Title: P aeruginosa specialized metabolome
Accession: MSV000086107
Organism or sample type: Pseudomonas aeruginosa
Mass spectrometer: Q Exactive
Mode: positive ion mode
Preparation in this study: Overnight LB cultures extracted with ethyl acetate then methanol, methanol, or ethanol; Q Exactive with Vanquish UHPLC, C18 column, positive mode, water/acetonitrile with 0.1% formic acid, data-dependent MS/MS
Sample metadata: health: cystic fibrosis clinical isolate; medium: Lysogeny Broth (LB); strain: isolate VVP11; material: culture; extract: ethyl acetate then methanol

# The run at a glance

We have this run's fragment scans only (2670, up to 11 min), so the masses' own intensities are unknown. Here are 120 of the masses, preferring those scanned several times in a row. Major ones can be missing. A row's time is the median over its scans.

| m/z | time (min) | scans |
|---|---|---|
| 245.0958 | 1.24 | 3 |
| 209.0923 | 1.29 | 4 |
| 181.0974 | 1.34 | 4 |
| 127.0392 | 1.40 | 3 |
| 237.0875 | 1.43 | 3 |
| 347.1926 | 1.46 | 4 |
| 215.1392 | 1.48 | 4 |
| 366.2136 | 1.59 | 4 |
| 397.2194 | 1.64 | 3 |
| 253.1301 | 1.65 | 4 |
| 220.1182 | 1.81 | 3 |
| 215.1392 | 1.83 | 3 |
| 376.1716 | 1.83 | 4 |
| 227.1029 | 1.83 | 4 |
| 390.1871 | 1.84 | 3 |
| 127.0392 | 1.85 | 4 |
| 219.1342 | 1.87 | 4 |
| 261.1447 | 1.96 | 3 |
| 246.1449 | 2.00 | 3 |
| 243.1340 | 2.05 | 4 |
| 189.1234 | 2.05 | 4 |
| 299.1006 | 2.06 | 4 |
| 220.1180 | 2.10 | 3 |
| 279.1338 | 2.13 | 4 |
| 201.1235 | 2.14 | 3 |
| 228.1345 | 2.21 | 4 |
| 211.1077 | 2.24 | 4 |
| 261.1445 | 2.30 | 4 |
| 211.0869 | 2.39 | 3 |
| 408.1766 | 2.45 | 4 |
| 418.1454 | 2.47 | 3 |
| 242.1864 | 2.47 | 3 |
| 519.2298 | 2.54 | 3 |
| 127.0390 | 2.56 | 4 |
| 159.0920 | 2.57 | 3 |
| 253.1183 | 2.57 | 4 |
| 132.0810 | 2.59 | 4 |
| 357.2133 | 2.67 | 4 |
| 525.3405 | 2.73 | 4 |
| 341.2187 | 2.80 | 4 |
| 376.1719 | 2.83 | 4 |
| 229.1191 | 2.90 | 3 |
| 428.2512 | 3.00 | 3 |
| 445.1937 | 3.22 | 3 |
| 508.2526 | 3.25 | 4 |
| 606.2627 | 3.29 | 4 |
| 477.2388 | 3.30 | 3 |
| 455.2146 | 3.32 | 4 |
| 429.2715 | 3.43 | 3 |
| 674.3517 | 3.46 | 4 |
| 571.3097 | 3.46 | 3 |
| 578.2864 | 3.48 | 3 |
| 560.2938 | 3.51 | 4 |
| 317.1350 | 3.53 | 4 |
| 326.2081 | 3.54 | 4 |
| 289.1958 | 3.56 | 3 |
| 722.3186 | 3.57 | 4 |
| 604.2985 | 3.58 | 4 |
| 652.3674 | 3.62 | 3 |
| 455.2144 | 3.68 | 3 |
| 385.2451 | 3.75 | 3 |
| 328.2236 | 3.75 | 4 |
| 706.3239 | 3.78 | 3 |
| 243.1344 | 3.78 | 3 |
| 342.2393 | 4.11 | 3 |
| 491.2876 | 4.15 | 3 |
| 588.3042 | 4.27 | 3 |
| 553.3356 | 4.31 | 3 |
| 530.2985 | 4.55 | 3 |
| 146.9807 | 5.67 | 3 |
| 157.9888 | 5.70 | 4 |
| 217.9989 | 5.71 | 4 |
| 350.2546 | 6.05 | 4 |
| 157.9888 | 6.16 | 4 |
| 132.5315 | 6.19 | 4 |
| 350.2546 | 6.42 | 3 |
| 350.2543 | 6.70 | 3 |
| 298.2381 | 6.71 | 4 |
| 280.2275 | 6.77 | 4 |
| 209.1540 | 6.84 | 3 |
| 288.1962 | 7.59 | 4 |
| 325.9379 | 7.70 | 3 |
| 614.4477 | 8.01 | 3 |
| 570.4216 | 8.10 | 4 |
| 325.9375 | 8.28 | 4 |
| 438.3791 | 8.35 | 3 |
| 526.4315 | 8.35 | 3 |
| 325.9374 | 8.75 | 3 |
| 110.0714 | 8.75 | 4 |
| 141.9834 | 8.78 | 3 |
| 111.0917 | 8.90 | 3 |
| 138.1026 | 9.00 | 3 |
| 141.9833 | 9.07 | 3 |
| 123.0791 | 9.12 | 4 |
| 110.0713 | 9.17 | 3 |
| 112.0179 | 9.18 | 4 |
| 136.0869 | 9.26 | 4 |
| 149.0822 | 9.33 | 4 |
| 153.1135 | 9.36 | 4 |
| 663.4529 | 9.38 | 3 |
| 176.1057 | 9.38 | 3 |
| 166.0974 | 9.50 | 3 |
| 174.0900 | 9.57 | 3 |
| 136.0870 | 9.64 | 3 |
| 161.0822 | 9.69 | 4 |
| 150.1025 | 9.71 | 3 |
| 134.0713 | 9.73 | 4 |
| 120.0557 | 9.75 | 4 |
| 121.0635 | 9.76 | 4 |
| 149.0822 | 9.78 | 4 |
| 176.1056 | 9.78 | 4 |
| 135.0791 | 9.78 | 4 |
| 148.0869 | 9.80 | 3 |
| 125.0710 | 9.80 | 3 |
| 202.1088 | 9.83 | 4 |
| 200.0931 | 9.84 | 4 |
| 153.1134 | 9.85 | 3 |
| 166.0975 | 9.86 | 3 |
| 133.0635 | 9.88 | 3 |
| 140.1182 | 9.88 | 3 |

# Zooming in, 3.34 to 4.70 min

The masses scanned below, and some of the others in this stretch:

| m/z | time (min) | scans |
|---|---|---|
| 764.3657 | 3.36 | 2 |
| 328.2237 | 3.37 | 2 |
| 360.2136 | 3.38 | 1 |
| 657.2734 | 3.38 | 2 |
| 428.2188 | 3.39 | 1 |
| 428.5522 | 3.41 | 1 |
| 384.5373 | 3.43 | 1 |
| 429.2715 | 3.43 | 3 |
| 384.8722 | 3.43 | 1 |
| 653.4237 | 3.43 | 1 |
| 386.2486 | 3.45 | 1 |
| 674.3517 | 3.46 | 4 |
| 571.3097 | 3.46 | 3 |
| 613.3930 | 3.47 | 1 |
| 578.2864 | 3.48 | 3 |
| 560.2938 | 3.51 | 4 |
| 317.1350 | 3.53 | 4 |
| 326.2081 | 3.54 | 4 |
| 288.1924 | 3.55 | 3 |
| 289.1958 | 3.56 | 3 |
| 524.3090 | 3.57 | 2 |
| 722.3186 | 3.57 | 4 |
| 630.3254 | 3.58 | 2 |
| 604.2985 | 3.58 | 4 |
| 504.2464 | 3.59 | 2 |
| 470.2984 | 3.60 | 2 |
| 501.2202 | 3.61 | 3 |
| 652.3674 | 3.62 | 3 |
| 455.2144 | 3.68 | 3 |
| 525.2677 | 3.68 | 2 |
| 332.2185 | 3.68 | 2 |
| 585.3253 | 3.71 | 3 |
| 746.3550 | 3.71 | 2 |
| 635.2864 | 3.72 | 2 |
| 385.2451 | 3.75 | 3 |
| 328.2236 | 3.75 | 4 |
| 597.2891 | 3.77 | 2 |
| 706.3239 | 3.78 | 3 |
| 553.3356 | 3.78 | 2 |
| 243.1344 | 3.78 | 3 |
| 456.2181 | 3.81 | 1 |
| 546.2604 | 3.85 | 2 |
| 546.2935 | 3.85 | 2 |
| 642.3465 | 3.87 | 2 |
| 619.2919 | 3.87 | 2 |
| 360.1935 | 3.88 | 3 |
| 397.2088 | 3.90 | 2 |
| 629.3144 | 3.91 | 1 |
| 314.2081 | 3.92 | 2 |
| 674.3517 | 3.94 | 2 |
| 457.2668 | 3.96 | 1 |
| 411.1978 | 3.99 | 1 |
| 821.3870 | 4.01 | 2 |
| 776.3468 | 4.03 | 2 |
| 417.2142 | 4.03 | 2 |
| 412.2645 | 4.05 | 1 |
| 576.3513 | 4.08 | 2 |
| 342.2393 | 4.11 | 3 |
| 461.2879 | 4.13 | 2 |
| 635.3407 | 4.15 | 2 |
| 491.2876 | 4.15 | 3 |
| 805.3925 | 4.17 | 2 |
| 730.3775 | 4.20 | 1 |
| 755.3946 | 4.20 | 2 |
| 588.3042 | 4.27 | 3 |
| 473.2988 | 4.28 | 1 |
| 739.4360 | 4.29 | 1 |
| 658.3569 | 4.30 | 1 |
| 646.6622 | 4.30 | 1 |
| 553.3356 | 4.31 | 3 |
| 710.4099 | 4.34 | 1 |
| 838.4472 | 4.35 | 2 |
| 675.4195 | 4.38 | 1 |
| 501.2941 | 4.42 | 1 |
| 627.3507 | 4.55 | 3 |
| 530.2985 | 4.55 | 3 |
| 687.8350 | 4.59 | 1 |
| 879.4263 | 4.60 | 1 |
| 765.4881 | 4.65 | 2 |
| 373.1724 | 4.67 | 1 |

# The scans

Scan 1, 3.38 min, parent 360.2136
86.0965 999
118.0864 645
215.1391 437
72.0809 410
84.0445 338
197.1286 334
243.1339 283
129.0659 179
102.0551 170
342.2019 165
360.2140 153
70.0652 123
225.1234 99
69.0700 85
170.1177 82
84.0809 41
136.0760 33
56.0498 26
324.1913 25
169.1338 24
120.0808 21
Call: Tentatively Glu-Ile-Val, CCC(C)C(NC(=O)C(N)CCC(=O)O)C(=O)NC(C(=O)O)C(C)C or a related isomer (C16H29N3O6, [M+H]+). Estimated probability 0.51. Class: Polypeptides.
Structure candidates for C16H29N3O6 [M+H]+, most likely first:
  Glu-Ile-Val, CCC(C)C(NC(=O)C(N)CCC(=O)O)C(=O)NC(C(=O)O)C(C)C, p=34%
  Glu-Leu-Val, CC(C)CC(NC(=O)C(N)CCC(=O)O)C(=O)NC(C(=O)O)C(C)C, p=9%
  not listed, p=57%
Annotated peaks:
  69.0700 = C5H9+
  70.0652 = C4H8N+
  72.0809 = C4H10N+
  84.0445 = C4H6NO+
  84.0809 = C5H10N+
  86.0965 = C5H12N+
  102.0551 = C4H8NO2+
  118.0864 = C5H12NO2+
  129.0659 = C5H9N2O2+
  170.1177 = C9H16NO2+
  197.1286 = C10H17N2O2+
  215.1391 = C10H19N2O3+
  225.1234 = C11H17N2O3+
  243.1339 = C11H19N2O4+
  342.2019 = C16H28N3O5+ (loss of H2O)
  360.2140 = C16H30N3O6+ (precursor)

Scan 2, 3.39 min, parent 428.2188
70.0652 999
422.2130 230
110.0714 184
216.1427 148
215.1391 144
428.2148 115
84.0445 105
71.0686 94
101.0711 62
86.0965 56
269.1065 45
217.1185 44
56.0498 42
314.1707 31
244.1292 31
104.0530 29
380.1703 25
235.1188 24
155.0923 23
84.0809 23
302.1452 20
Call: Low-mass fragments fit 110.0714 C5H8N3+, 101.0711 C4H9N2O+, 86.0965 C5H12N+, 84.0445 C4H6NO+, 70.0652 C4H8N+. Possible markers: 110.0714 (histidine immonium), 70.0652 (proline immonium).

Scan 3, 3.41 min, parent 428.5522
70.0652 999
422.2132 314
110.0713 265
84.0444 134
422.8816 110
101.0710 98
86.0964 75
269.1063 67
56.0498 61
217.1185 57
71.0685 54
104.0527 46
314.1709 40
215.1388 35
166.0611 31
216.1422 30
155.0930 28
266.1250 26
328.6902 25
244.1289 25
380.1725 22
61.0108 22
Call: Low-mass fragments fit 110.0713 C5H8N3+, 101.0710 C4H9N2O+, 86.0964 C5H12N+, 84.0444 C4H6NO+, 70.0652 C4H8N+, 56.0498 C3H6N+. Possible markers: 110.0713 (histidine immonium), 70.0652 (proline immonium).

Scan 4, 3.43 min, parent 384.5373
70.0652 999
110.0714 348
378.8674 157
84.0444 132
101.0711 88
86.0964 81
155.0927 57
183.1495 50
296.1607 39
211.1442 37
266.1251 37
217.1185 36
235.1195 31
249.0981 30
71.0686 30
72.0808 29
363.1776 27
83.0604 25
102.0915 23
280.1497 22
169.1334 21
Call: Low-mass fragments fit 155.0927 C6H11N4O+, 110.0714 C5H8N3+, 101.0711 C4H9N2O+, 86.0964 C5H12N+, 84.0444 C4H6NO+, 70.0652 C4H8N+. Possible markers: 110.0714 (histidine immonium), 70.0652 (proline immonium).

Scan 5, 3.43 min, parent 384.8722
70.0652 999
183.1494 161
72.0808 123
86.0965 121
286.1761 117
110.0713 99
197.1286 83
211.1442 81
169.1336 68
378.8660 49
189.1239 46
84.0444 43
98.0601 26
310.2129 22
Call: Low-mass fragments fit 169.1336 C9H17N2O+, 110.0713 C5H8N3+, 86.0965 C5H12N+, 72.0808 C4H10N+, 70.0652 C4H8N+. Possible markers: 70.0652 (proline immonium).

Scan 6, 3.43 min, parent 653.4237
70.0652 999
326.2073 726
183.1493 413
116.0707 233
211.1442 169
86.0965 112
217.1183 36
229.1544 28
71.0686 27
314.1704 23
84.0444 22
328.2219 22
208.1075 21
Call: Ion formula probably C32H57N6O8+. Estimated probability 0.51.
Annotated peaks:
  70.0652 = C4H8N+
  86.0965 = C5H12N+
  116.0707 = C5H10NO2+
  183.1493 = C10H19N2O+
  211.1442 = C11H19N2O2+
  326.2073 = C16H28N3O4+

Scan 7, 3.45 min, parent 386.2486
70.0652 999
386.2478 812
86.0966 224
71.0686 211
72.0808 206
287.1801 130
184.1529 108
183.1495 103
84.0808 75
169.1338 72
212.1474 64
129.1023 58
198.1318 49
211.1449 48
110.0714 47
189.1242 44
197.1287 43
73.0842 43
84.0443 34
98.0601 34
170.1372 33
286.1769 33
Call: Ion C18H33N4O5+, likely [M+H]+ of C18H32N4O5; structure open. Estimated probability 0.87. Class: Polypeptides. What was isolated is the M+1 isotope of that ion.

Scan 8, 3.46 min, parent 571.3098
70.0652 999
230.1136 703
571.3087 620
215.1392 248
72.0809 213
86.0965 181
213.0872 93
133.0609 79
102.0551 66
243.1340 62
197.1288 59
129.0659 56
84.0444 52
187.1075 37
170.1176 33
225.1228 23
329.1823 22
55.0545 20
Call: Ranked ion formulas (unconfirmed): C25H43N6O9+, score 0.58. Top candidate: [M+H]+ of C25H42N6O9. If C25H43N6O9+: assigned ions: 243.1340 C11H19N2O4+, 230.1136 C9H16N3O4+, 215.1392 C10H19N2O3+, 213.0872 C9H13N2O4+, 197.1288 C10H17N2O2+, 133.0609 C4H9N2O3+, 129.0659 C5H9N2O2+, 102.0551 C4H8NO2+, 86.0965 C5H12N+, 84.0444 C4H6NO+, 72.0809 C4H10N+, 70.0652 C4H8N+.

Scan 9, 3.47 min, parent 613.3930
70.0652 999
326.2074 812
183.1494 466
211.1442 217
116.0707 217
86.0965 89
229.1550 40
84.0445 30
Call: Low-mass fragments fit 116.0707 C5H10NO2+, 86.0965 C5H12N+, 70.0652 C4H8N+. Possible markers: 70.0652 (proline immonium).

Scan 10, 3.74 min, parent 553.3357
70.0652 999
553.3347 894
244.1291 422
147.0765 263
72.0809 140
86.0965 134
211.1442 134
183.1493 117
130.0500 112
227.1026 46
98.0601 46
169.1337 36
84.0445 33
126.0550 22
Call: Tentatively CC(C)CC(N)C(=O)N1CCCC1C(=O)NC(C(=O)N1CCCC1C(=O)NC(CCC(N)=O)C(=O)O)C(C)C or a related isomer (C26H44N6O7, [M+H]+). Estimated probability 0.54.
Annotated peaks:
  70.0652 = C4H8N+
  72.0809 = C4H10N+
  86.0965 = C5H12N+
  98.0601 = C5H8NO+
  130.0500 = C5H8NO3+
  147.0765 = C5H11N2O3+
  183.1493 = C10H19N2O+
  211.1442 = C11H19N2O2+
  227.1026 = C10H15N2O4+
  244.1291 = C10H18N3O4+
  553.3347 = C26H45N6O7+ (precursor)

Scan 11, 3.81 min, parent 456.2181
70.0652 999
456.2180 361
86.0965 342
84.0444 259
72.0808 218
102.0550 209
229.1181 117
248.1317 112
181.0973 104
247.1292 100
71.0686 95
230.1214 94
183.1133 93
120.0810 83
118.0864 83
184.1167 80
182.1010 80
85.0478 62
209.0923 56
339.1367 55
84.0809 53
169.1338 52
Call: Ion formula probably C20H31N4O8+. What was isolated is the M+1 isotope of that ion. Estimated probability 0.71.

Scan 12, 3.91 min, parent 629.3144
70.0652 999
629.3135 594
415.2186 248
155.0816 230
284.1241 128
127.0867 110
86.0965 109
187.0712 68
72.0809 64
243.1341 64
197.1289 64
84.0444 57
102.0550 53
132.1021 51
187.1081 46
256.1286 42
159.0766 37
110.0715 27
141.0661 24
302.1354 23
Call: Ion C27H45N6O11+, likely [M+H]+ of C27H44N6O11; structure open. Estimated probability 0.77.
Annotated peaks:
  70.0652 = C4H8N+
  72.0809 = C4H10N+
  84.0444 = C4H6NO+
  86.0965 = C5H12N+
  102.0550 = C4H8NO2+
  127.0867 = C6H11N2O+
  132.1021 = C6H14NO2+
  155.0816 = C7H11N2O2+
  187.0712 = C7H11N2O4+
  187.1081 = C8H15N2O3+
  197.1289 = C10H17N2O2+
  243.1341 = C11H19N2O4+
  256.1286 = C11H18N3O4+
  284.1241 = C12H18N3O5+
  629.3135 = C27H45N6O11+ (precursor)

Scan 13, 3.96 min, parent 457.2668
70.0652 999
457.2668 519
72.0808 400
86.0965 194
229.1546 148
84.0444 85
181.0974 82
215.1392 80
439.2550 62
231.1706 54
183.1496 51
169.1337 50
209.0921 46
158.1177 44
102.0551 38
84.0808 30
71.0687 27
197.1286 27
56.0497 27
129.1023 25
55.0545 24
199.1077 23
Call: Ion C21H37N4O7+, likely [M+H]+ of C21H36N4O7; structure open. Estimated probability 0.86.
Annotated peaks:
  70.0652 = C4H8N+
  72.0808 = C4H10N+
  84.0444 = C4H6NO+
  86.0965 = C5H12N+
  158.1177 = C8H16NO2+
  169.1337 = C9H17N2O+
  181.0974 = C9H13N2O2+
  183.1496 = C10H19N2O+
  209.0921 = C10H13N2O3+
  215.1392 = C10H19N2O3+
  229.1546 = C11H21N2O3+
  231.1706 = C11H23N2O3+
  439.2550 = C21H35N4O6+ (loss of H2O)
  457.2668 = C21H37N4O7+ (precursor)

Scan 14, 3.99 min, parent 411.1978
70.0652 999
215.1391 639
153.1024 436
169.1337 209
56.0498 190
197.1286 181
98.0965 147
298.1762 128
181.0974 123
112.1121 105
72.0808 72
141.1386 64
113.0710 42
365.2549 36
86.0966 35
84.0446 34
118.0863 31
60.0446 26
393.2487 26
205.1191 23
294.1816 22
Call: Ranked ion formulas (unconfirmed): C16H31N2O10+, score 0.43. Low-mass fragments fit 169.1337 C9H17N2O+, 153.1024 C8H13N2O+, 141.1386 C8H17N2+, 112.1121 C7H14N+, 98.0965 C6H12N+, 72.0808 C4H10N+, 70.0652 C4H8N+, 56.0498 C3H6N+. Possible markers: 70.0652 (proline immonium).

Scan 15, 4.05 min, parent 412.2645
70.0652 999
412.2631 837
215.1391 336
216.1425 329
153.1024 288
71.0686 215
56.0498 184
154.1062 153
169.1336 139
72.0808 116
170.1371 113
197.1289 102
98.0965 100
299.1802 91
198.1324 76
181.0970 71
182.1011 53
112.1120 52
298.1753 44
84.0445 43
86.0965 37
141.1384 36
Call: Ion formula probably C20H35N4O5+. What was isolated is the M+1 isotope of that ion. Estimated probability 0.83.

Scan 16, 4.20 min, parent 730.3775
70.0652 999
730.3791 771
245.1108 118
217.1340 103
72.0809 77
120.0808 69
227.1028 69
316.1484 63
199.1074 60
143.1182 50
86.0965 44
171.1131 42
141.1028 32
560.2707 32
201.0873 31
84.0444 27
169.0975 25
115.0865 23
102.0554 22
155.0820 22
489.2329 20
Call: Ion C35H52N7O10+, likely [M+H]+ of C35H51N7O10; structure open. A better scan would help confirm this. Estimated probability 0.86.
Structure candidates for C35H51N7O10 [M+H]+, most likely first:
  CC(C)CC(NC(=O)CN)C(=O)NC(C)C(=O)N1CCCC1C(=O)NC(Cc1ccccc1)C(=O)N1CCCC1C(=O)NC(CCC(=O)O)C(=O)O (in silico), p=12%
  not listed, p=88%
Annotated peaks:
  70.0652 = C4H8N+
  72.0809 = C4H10N+
  86.0965 = C5H12N+
  120.0808 = C8H10N+
  143.1182 = C7H15N2O+
  171.1131 = C8H15N2O2+
  199.1074 = C9H15N2O3+
  217.1340 = C13H17N2O+
  227.1028 = C10H15N2O4+
  245.1108 = C8H15N5O4+•
  730.3791 = C35H52N7O10+ (precursor)

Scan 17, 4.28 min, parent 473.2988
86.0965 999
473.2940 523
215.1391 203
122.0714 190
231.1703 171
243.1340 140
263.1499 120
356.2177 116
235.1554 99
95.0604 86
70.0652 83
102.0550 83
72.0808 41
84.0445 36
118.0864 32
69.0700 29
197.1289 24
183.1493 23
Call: Low-mass fragments fit 122.0714 C6H8N3+, 102.0550 C4H8NO2+, 95.0604 C5H7N2+, 86.0965 C5H12N+, 70.0652 C4H8N+. Possible markers: 86.0965 (leucine or isoleucine immonium).

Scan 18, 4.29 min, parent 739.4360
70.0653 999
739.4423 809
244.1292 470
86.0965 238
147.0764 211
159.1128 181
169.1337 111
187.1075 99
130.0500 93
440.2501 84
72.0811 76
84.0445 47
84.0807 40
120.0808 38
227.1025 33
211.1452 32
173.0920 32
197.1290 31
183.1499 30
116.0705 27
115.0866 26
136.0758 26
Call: Ranked ion formulas (unconfirmed): C42H63N2O7S+, score 0.13. Low-mass fragments fit 169.1337 C9H17N2O+, 159.1128 C7H15N2O2+, 147.0764 C5H11N2O3+, 130.0500 C5H8NO3+, 86.0965 C5H12N+, 72.0811 C4H10N+, 70.0653 C4H8N+. Possible markers: 86.0965 (leucine or isoleucine immonium), 70.0653 (proline immonium).

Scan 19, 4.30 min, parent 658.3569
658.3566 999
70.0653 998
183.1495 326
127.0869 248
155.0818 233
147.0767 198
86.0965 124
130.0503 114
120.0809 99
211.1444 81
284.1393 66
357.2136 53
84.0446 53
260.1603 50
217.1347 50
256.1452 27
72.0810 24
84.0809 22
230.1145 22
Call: Ion C32H48N7O8+, likely [M+H]+ of C32H47N7O8; structure open. Estimated probability 0.80. Class: Polypeptides.
Annotated peaks:
  70.0653 = C4H8N+
  84.0446 = C4H6NO+
  86.0965 = C5H12N+
  120.0809 = C8H10N+
  127.0869 = C6H11N2O+
  130.0503 = C5H8NO3+
  147.0767 = C5H11N2O3+
  155.0818 = C7H11N2O2+
  183.1495 = C10H19N2O+
  211.1444 = C11H19N2O2+
  260.1603 = C11H22N3O4+
  284.1393 = C16H18N3O2+
  357.2136 = C16H29N4O5+
  658.3566 = C32H48N7O8+ (precursor)

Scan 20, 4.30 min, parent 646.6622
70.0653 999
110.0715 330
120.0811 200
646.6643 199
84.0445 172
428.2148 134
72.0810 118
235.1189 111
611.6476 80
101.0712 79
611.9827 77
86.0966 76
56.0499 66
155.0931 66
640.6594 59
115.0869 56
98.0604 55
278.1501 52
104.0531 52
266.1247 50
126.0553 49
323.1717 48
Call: Ranked ion formulas (unconfirmed): C42H84N3O+, score 0.31. Low-mass fragments fit 120.0811 C8H10N+, 115.0869 C5H11N2O+, 110.0715 C5H8N3+, 101.0712 C4H9N2O+, 98.0604 C5H8NO+, 86.0966 C5H12N+, 84.0445 C4H6NO+, 72.0810 C4H10N+, 70.0653 C4H8N+, 56.0499 C3H6N+. Possible markers: 120.0811 (phenylalanine immonium), 110.0715 (histidine immonium), 84.0445 (glutamate or glutamine fragment).

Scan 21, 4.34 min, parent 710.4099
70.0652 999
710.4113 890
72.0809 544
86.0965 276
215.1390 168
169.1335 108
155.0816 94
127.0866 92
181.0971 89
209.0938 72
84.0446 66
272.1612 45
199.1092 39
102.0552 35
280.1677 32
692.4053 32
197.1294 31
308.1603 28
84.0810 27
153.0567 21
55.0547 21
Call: Likely CC(C)CC(NC(=O)C(NC(=O)C1CCCN1C(=O)C(N)CCC(=O)O)C(C)C)C(=O)NCC(=O)N1CCCC1C(=O)NC(C(=O)O)C(C)C or a close isomer (C33H55N7O10, [M+H]+). Estimated probability 0.73.
Annotated peaks:
  70.0652 = C4H8N+
  72.0809 = C4H10N+
  84.0446 = C4H6NO+
  86.0965 = C5H12N+
  127.0866 = C6H11N2O+
  155.0816 = C7H11N2O2+
  169.1335 = C9H17N2O+
  181.0971 = C9H13N2O2+
  215.1390 = C10H19N2O3+
  710.4113 = C33H56N7O10+ (precursor)

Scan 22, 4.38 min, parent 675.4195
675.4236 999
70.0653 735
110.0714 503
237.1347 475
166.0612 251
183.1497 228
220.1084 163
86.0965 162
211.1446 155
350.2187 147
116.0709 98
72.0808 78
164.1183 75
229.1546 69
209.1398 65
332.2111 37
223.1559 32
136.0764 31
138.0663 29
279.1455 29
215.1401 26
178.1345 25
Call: Low-mass fragments fit 164.1183 C9H14N3+, 116.0709 C5H10NO2+, 110.0714 C5H8N3+, 86.0965 C5H12N+, 72.0808 C4H10N+, 70.0653 C4H8N+. Possible markers: 110.0714 (histidine immonium), 86.0965 (leucine or isoleucine immonium), 70.0653 (proline immonium).

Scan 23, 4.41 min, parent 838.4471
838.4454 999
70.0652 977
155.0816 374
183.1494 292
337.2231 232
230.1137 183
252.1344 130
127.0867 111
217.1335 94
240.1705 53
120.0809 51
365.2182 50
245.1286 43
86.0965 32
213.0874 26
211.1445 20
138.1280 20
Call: Tentatively CCC(C)C(NC(=O)C1CCCN1C(=O)CNC(=O)C1CCCN1C(=O)C(Cc1ccccc1)NC(=O)C1CCCN1)C(=O)N1CCCC1C(=O)NC(CC(N)=O)C(=O)O or a related isomer (C41H59N9O10, [M+H]+). Estimated probability 0.51. Class: Peptidomimetics.
Structure candidates for C41H59N9O10 [M+H]+, most likely first:
  CCC(C)C(NC(=O)C1CCCN1C(=O)CNC(=O)C1CCCN1C(=O)C(Cc1ccccc1)NC(=O)C1CCCN1)C(=O)N1CCCC1C(=O)NC(CC(N)=O)C(=O)O, p=42%
  CC(C)CC(NC(=O)C1CCCN1C(=O)CNC(=O)C1CCCN1C(=O)C(Cc1ccccc1)NC(=O)C1CCCN1)C(=O)N1CCCC1C(=O)NC(CC(N)=O)C(=O)O (in silico), p=3%
  not listed, p=55%
Annotated peaks:
  70.0652 = C4H8N+
  120.0809 = C8H10N+
  127.0867 = C6H11N2O+
  155.0816 = C7H11N2O2+
  183.1494 = C10H19N2O+
  217.1335 = C13H17N2O+
  230.1137 = C9H16N3O4+
  240.1705 = C12H22N3O2+
  245.1286 = C14H17N2O2+
  252.1344 = C12H18N3O3+
  838.4454 = C41H60N9O10+ (precursor)

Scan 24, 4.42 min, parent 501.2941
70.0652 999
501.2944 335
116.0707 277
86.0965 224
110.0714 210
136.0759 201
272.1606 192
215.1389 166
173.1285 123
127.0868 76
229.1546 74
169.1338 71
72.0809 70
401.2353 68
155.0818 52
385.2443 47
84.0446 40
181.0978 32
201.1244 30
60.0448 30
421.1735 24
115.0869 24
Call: Low-mass fragments fit 173.1285 C8H17N2O2+, 169.1338 C9H17N2O+, 155.0818 C7H11N2O2+, 136.0759 C8H10NO+, 127.0868 C6H11N2O+, 116.0707 C5H10NO2+, 110.0714 C5H8N3+, 86.0965 C5H12N+, 72.0809 C4H10N+, 70.0652 C4H8N+. Possible markers: 136.0759 (tyrosine immonium), 110.0714 (histidine immonium), 86.0965 (leucine or isoleucine immonium).

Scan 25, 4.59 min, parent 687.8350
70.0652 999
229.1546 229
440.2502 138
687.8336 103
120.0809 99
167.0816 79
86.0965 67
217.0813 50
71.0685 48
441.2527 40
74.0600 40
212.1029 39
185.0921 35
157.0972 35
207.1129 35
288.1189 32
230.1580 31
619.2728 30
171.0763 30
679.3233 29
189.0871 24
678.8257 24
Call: Low-mass fragments fit 167.0816 C8H11N2O2+, 120.0809 C8H10N+, 86.0965 C5H12N+, 70.0652 C4H8N+. Possible markers: 70.0652 (proline immonium).

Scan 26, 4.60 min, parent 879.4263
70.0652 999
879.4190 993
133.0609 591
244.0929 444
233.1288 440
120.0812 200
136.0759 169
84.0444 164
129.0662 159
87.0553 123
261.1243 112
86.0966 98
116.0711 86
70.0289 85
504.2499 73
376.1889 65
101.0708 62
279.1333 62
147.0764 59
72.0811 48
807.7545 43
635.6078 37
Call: Low-mass fragments fit 147.0764 C5H11N2O3+, 136.0759 C8H10NO+, 129.0662 C5H9N2O2+, 120.0812 C8H10N+, 116.0711 C5H10NO2+, 101.0708 C4H9N2O+, 87.0553 C3H7N2O+, 86.0966 C5H12N+, 84.0444 C4H6NO+, 70.0652 C4H8N+, 70.0289 C3H4NO+. Possible markers: 136.0759 (tyrosine immonium), 120.0812 (phenylalanine immonium), 84.0444 (glutamate or glutamine fragment).

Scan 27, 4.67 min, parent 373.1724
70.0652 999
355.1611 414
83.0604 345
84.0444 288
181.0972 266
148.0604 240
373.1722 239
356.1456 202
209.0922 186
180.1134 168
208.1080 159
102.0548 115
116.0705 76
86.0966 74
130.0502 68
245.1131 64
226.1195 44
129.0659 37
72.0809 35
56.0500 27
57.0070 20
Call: Tentatively Gln-Pro-Glu, NC(=O)CCC(N)C(=O)N1CCCC1C(=O)NC(CCC(=O)O)C(=O)O or a related isomer (C15H24N4O7, [M+H]+). Estimated probability 0.50.
Structure candidates for C15H24N4O7 [M+H]+, most likely first:
  Gln-Pro-Glu, NC(=O)CCC(N)C(=O)N1CCCC1C(=O)NC(CCC(=O)O)C(=O)O, p=37%
  not listed, p=63%
Annotated peaks:
  70.0652 = C4H8N+
  83.0604 = C4H7N2+
  84.0444 = C4H6NO+
  86.0966 = C5H12N+
  102.0548 = C4H8NO2+
  116.0705 = C5H10NO2+
  130.0502 = C5H8NO3+
  148.0604 = C5H10NO4+
  180.1134 = C9H14N3O+
  181.0972 = C9H13N2O2+
  208.1080 = C10H14N3O2+
  209.0922 = C10H13N2O3+
  226.1195 = C10H16N3O3+
  245.1131 = C10H17N2O5+
  355.1611 = C15H23N4O6+ (loss of H2O)
  356.1456 = C15H22N3O7+ (loss of NH3)
  373.1722 = C15H25N4O7+ (precursor)

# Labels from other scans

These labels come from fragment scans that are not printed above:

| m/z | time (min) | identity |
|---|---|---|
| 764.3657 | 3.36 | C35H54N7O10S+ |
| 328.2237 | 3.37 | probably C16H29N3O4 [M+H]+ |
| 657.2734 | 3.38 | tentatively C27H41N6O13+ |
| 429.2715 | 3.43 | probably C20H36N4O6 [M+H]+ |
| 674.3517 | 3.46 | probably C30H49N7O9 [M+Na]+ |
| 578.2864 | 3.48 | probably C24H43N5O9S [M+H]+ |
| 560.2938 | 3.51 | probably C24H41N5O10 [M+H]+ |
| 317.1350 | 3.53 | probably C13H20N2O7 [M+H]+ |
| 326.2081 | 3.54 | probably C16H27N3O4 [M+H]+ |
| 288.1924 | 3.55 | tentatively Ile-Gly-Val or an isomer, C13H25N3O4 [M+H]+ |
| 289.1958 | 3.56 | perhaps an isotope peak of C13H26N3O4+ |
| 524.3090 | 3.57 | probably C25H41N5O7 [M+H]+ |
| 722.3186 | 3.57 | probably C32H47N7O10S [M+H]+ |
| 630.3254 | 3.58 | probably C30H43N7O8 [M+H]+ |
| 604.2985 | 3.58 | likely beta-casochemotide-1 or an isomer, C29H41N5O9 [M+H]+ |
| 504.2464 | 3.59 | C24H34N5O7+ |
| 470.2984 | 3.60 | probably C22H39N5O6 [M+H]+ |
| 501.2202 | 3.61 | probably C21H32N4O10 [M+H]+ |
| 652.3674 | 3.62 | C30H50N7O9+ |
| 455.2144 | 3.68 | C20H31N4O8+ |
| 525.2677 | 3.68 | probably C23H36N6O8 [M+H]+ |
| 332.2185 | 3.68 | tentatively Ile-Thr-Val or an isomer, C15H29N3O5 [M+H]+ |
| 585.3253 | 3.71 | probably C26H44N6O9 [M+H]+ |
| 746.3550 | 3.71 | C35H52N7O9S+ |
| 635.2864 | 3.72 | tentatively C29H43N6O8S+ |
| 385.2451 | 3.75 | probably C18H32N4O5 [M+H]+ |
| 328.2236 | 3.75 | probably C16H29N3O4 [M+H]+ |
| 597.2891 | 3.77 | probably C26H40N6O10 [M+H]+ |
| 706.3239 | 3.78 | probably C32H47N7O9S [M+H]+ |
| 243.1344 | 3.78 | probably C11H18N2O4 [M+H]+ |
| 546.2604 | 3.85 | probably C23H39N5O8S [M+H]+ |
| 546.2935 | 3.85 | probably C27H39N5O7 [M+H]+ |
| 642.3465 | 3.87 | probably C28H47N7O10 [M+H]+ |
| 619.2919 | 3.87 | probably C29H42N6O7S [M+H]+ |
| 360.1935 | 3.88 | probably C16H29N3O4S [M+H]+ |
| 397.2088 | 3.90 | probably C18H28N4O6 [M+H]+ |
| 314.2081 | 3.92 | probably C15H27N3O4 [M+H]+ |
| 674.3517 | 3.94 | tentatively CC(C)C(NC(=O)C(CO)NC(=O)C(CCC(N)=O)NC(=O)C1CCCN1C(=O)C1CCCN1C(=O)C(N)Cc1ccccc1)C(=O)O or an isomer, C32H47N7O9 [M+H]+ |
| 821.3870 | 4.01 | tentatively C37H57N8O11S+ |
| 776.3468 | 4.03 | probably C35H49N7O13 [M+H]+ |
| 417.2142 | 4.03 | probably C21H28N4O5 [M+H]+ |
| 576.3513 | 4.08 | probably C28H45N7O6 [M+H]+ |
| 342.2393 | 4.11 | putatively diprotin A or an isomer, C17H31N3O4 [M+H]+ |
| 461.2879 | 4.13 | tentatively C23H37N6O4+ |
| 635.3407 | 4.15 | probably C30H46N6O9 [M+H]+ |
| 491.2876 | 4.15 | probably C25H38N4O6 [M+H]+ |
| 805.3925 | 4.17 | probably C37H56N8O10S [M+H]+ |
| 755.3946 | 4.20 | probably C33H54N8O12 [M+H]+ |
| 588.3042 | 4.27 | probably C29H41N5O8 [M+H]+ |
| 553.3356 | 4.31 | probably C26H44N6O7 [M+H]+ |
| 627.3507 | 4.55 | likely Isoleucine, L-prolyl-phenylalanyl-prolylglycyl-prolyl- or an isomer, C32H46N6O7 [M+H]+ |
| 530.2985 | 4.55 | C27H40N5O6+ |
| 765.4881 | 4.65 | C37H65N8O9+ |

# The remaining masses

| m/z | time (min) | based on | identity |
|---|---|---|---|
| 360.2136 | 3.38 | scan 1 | tentatively Glu-Ile-Val or an isomer, C16H29N3O6 [M+H]+ |
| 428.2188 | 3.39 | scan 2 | no label |
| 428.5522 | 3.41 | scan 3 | no label |
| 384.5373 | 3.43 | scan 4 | no label |
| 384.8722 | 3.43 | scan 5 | no label |
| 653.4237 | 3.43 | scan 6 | tentatively C32H57N6O8+ |
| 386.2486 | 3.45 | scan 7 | perhaps an isotope peak of C18H33N4O5+ |
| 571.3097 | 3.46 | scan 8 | no label |
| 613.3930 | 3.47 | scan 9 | no label |
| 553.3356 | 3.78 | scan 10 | tentatively CC(C)CC(N)C(=O)N1CCCC1C(=O)NC(C(=O)N1CCCC1C(=O)NC(CCC(N)=O)C(=O)O)C(C)C or an isomer, C26H44N6O7 [M+H]+ |
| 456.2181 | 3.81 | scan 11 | perhaps an isotope peak of C20H31N4O8+ |
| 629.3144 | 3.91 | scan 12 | probably C27H44N6O11 [M+H]+ |
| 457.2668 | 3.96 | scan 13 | probably C21H36N4O7 [M+H]+ |
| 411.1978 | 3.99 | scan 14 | no label |
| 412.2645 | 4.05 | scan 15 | perhaps an isotope peak of C20H35N4O5+ |
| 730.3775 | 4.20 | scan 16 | probably C35H51N7O10 [M+H]+ |
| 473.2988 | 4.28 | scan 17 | no label |
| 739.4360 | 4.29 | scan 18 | no label |
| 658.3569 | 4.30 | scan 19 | probably C32H47N7O8 [M+H]+ |
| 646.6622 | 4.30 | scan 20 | no label |
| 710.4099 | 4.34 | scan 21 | likely CC(C)CC(NC(=O)C(NC(=O)C1CCCN1C(=O)C(N)CCC(=O)O)C(C)C)C(=O)NCC(=O)N1CCCC1C(=O)NC(C(=O)O)C(C)C or an isomer, C33H55N7O10 [M+H]+ |
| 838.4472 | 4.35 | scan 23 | tentatively CCC(C)C(NC(=O)C1CCCN1C(=O)CNC(=O)C1CCCN1C(=O)C(Cc1ccccc1)NC(=O)C1CCCN1)C(=O)N1CCCC1C(=O)NC(CC(N)=O)C(=O)O or an isomer, C41H59N9O10 [M+H]+ |
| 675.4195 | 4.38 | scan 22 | no label |
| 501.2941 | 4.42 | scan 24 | no label |
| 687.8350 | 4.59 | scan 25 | no label |
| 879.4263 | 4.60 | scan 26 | no label |
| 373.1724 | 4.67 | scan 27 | tentatively Gln-Pro-Glu or an isomer, C15H24N4O7 [M+H]+ |